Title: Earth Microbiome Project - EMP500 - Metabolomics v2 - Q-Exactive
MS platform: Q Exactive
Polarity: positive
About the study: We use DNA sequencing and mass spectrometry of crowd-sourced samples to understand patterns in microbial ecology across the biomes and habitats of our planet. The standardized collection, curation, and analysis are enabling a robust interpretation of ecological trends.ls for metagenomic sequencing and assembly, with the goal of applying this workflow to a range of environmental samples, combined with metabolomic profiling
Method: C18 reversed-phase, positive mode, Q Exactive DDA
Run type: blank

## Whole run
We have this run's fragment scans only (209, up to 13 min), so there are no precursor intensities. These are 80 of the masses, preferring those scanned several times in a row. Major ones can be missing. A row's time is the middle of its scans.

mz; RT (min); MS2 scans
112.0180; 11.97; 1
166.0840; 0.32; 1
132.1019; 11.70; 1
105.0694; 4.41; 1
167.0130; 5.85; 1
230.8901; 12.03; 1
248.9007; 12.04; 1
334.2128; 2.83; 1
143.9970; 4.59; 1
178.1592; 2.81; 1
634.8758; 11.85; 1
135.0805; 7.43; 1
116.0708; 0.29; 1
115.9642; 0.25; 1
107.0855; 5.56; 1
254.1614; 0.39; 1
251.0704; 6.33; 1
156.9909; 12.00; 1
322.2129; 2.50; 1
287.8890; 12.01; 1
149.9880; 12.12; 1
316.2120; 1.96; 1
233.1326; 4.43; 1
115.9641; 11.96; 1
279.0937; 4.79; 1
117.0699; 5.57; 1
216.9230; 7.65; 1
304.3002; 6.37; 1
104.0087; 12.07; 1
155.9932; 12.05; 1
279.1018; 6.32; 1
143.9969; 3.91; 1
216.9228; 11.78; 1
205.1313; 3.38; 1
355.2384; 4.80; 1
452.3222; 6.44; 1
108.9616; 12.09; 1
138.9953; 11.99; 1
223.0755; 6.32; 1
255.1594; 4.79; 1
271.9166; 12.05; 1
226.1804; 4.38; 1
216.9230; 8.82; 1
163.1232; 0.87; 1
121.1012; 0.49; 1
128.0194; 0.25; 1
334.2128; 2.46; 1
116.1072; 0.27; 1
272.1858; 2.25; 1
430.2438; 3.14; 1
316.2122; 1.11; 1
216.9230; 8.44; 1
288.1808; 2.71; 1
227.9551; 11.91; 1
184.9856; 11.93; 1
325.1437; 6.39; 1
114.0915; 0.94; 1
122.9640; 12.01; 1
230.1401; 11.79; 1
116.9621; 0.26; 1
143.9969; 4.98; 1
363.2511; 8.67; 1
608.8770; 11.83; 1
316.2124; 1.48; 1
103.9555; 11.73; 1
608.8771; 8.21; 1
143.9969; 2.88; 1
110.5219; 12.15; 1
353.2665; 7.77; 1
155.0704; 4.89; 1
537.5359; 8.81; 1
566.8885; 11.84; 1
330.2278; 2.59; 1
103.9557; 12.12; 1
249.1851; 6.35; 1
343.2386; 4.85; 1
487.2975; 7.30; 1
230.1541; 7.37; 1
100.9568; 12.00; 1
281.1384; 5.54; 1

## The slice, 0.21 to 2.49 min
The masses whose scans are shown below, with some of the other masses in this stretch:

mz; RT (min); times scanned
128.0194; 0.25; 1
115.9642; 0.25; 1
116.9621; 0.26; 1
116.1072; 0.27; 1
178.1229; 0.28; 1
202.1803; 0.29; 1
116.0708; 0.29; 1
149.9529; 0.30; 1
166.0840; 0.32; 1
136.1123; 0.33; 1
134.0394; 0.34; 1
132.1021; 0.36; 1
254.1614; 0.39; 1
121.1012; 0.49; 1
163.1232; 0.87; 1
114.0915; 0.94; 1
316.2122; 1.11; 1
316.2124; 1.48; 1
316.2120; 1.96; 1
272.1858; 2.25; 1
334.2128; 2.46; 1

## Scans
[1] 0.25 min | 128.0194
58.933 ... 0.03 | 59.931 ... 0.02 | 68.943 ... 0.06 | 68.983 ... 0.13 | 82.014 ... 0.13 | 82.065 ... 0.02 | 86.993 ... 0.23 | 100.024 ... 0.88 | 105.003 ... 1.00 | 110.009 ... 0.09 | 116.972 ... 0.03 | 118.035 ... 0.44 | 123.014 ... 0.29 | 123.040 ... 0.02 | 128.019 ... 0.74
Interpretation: Probably not a sample metabolite as such: magnesium adduct ion, MgC3H6NO3+.

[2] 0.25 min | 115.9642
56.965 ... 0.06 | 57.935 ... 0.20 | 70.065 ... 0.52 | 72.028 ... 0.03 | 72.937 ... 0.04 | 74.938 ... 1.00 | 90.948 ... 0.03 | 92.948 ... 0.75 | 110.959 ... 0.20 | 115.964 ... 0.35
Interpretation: Probably not a sample metabolite as such: nickel adduct ion, NiC2H4NO+.

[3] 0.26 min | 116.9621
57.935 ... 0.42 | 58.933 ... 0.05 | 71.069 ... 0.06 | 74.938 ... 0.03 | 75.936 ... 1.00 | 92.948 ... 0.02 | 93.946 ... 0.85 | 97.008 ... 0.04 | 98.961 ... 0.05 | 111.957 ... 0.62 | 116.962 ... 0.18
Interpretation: Likely inorganic or metal-containing ion.

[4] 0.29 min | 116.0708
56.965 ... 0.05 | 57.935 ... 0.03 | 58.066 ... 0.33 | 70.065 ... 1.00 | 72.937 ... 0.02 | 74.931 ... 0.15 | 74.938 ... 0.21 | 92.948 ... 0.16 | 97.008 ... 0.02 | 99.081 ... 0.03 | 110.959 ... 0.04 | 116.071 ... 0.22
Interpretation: Tentatively Proline, O=C(O)C1CCCN1 (C5H9NO2, [M+H]+).
Peaks: m/z 58.066 C3H8N+ (C2H2O2 lost) | m/z 70.065 C4H8N+ (CH2O2 lost) | m/z 116.071 C5H10NO2+ (precursor)
Candidates for C5H9NO2 [M+H]+, with the chance of each: Proline, O=C(O)C1CCCN1 (0.64) | not listed (0.36)

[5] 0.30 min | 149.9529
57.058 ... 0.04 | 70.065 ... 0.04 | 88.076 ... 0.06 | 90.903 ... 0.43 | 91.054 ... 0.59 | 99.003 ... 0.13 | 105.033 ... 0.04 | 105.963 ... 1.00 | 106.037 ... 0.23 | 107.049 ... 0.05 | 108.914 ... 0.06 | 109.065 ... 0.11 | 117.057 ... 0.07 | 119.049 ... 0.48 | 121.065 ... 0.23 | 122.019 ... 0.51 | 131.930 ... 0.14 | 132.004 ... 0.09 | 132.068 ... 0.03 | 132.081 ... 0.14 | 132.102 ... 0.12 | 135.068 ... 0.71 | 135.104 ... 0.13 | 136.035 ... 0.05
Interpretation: Likely inorganic or metal-containing ion. A better scan would help confirm this.

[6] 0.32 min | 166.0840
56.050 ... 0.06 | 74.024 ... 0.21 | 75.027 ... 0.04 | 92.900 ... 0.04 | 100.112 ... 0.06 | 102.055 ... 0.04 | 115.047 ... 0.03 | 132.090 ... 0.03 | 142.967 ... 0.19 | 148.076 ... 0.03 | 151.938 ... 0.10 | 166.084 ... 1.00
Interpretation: The ion is C7H13NNaO2+. This ion alone may not settle the call.

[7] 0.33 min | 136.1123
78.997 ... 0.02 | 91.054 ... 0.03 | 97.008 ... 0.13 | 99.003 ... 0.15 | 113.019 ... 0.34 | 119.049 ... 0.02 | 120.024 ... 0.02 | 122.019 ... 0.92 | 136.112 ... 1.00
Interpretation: Best ion formula, uncertain: C9H14N+. Much of the strong signal is not assigned to this ion.

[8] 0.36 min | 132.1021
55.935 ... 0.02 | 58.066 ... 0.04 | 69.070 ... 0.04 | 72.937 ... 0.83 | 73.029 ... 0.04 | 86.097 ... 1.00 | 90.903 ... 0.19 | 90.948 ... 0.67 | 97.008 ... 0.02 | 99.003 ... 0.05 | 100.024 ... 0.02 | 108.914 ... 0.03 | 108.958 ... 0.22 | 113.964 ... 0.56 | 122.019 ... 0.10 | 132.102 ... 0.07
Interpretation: Tentatively Leucine, CC(C)CC(N)C(=O)O or a related isomer (C6H13NO2, [M+H]+). Much of the strong signal is not assigned to this ion.

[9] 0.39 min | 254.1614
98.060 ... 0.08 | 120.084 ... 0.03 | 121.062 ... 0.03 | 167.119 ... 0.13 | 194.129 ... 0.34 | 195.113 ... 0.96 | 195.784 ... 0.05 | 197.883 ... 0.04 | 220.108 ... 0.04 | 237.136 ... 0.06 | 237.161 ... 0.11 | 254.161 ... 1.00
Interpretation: Tentatively Verpacamide A, NC(N)=NCCCC1NC(=O)C2CCCN2C1=O or a related isomer (C11H19N5O2, [M+H]+). Class: Carboxylic acids and derivatives.
Peaks: m/z 98.060 C5H8NO+ (C6H12N4O lost) | m/z 167.119 C9H15N2O+ (C2H5N3O lost) | m/z 194.129 C10H16N3O+ (CH4N2O lost) | m/z 195.113 C10H15N2O2+ (CH5N3 lost) | m/z 254.161 C11H20N5O2+ (precursor)

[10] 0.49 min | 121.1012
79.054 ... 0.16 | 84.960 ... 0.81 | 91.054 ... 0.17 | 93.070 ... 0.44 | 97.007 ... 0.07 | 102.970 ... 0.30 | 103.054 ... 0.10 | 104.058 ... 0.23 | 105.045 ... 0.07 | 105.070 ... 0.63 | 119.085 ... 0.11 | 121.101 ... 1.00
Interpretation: The ion is C9H13+.

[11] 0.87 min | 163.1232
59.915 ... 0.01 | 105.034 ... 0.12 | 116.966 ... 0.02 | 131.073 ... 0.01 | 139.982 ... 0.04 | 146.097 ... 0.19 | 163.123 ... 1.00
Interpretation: Likely formula C10H14N2 ([M+H]+, ion C10H15N2+). A better scan would help confirm this.
Peaks: m/z 146.097 C10H12N+ (NH3 lost) | m/z 163.123 C10H15N2+ (precursor)
Candidates for C10H14N2 [M+H]+, with the chance of each: 3-methyl-5,6,7,8-tetrahydroisoquinolin-8-amine, Cc1cc2c(cn1)C(N)CCC2 (0.28) | 6,7,8,9-tetrahydro-5H-cyclohepta[c]pyridin-9-amine, NC1CCCCc2ccncc21 (0.09) | 2,7-dimethyl-5,6-dihydrocyclopenta[b]pyridin-7-amine, Cc1ccc2c(n1)C(C)(N)CC2 (0.06) | not listed (0.57)

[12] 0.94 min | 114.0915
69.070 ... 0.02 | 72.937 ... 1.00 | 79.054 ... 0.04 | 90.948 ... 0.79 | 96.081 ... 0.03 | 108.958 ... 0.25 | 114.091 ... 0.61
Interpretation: Best ion formula, uncertain: C6H12NO+. Much of the strong signal is not assigned to this ion.

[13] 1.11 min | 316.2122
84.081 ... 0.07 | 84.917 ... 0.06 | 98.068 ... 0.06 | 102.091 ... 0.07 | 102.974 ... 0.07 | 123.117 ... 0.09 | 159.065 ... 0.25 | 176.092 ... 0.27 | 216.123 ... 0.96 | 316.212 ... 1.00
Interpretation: Tentatively COC(=O)CCC(=O)OCCN1C(C)(C)CC(O)CC1(C)C (C16H29NO5, [M+H]+).
Peaks: m/z 84.081 C5H10N+ | m/z 102.091 C5H12NO+ | m/z 123.117 C9H15+ (C7H15NO5 lost) | m/z 159.065 C7H11O4+ (C9H19NO lost) | m/z 176.092 C7H14NO4+ (C9H16O lost) | m/z 216.123 C10H18NO4+ (C6H12O lost) | m/z 316.212 C16H30NO5+ (precursor)
Candidates for C16H29NO5 [M+H]+, with the chance of each: COC(=O)CCC(=O)OCCN1C(C)(C)CC(O)CC1(C)C (0.64) | C=C(CC(=O)OC)OOCCN1C(C)(C)CC(O)CC1(C)C (0.06) | COC(=O)CCC(=O)OCCN1C(C)(C)CCC(O)C1(C)C (0.03) | not listed (0.27)

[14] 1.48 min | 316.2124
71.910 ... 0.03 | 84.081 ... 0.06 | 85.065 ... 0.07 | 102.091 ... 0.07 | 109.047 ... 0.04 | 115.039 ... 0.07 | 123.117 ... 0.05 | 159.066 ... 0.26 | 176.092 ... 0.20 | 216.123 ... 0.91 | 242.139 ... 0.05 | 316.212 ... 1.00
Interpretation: Tentatively COC(=O)CCC(=O)OCCN1C(C)(C)CC(O)CC1(C)C (C16H29NO5, [M+H]+).
Peaks: m/z 84.081 C5H10N+ | m/z 85.065 C5H9O+ | m/z 102.091 C5H12NO+ | m/z 115.039 C5H7O3+ | m/z 123.117 C9H15+ (C7H15NO5 lost) | m/z 159.066 C7H11O4+ (C9H19NO lost) | m/z 176.092 C7H14NO4+ (C9H16O lost) | m/z 216.123 C10H18NO4+ (C6H12O lost) | m/z 242.139 C12H20NO4+ (C4H10O lost) | m/z 316.212 C16H30NO5+ (precursor)
Candidates for C16H29NO5 [M+H]+, with the chance of each: COC(=O)CCC(=O)OCCN1C(C)(C)CC(O)CC1(C)C (0.65) | C=C(CC(=O)OC)OOCCN1C(C)(C)CC(O)CC1(C)C (0.06) | COC(=O)CCC(=O)OCCN1C(C)(C)CCC(O)C1(C)C (0.03) | not listed (0.26)

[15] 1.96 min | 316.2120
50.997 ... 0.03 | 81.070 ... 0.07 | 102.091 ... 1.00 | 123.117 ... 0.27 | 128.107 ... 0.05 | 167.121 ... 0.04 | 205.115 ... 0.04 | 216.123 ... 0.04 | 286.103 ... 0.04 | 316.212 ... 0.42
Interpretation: Likely formula C16H29NO5 ([M+H]+, ion C16H30NO5+). Class: Fatty Acyls.
Peaks: m/z 81.070 C6H9+ | m/z 102.091 C5H12NO+ | m/z 123.117 C9H15+ (C7H15NO5 lost) | m/z 128.107 C7H14NO+ (C9H16O4 lost) | m/z 216.123 C10H18NO4+ (C6H12O lost) | m/z 316.212 C16H30NO5+ (precursor)
Candidates for C16H29NO5 [M+H]+, with the chance of each: COC(=O)CCC(=O)OCCN1C(C)(C)CC(O)CC1(C)C (0.11) | CC1(C)CC(OC(=O)CCCC(=O)O)CC(C)(C)N1CCO (in silico) (0.03) | COC(=O)CCC(=O)OC1CC(C)(C)N(CCO)C(C)(C)C1 (in silico) (0.03) | not listed (0.83)

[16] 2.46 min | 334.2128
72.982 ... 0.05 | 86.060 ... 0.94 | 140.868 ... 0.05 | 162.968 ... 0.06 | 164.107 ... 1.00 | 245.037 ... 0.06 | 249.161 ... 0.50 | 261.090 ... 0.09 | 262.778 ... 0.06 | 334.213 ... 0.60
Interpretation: Likely formula C18H27N3O3 ([M+H]+, ion C18H28N3O3+).
Peaks: m/z 86.060 C4H8NO+ | m/z 164.107 C10H14NO+ (C8H14N2O2 lost) | m/z 249.161 C14H21N2O2+ (C4H7NO lost) | m/z 334.213 C18H28N3O3+ (precursor)

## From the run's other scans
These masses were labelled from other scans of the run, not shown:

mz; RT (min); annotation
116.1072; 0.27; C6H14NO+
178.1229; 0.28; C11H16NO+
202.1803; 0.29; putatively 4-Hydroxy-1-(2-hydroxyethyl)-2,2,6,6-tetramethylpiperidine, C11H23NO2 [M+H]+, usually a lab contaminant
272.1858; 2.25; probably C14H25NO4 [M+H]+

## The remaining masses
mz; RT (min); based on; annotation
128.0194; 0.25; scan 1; probably a magnesium adduct ion
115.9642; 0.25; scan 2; probably a nickel adduct ion
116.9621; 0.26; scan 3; probably an inorganic or metal-containing ion
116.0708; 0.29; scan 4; tentatively Proline, C5H9NO2 [M+H]+
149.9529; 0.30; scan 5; probably an inorganic or metal-containing ion
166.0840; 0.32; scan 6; probably C7H13NNaO2+
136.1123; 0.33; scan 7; tentatively C9H14N+ (the spectrum may be mixed)
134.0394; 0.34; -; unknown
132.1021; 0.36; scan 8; tentatively Leucine or an isomer, C6H13NO2 [M+H]+ (the spectrum may be mixed)
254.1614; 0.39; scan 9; tentatively Verpacamide A or an isomer, C11H19N5O2 [M+H]+
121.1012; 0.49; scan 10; probably C9H13+
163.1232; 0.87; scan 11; probably C10H14N2 [M+H]+
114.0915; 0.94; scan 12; tentatively C6H12NO+ (the spectrum may be mixed)
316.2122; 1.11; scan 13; tentatively COC(=O)CCC(=O)OCCN1C(C)(C)CC(O)CC1(C)C, C16H29NO5 [M+H]+, usually a lab contaminant
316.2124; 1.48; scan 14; tentatively COC(=O)CCC(=O)OCCN1C(C)(C)CC(O)CC1(C)C, C16H29NO5 [M+H]+, usually a lab contaminant
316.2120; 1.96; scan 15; probably C16H29NO5 [M+H]+
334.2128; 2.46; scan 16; probably C18H27N3O3 [M+H]+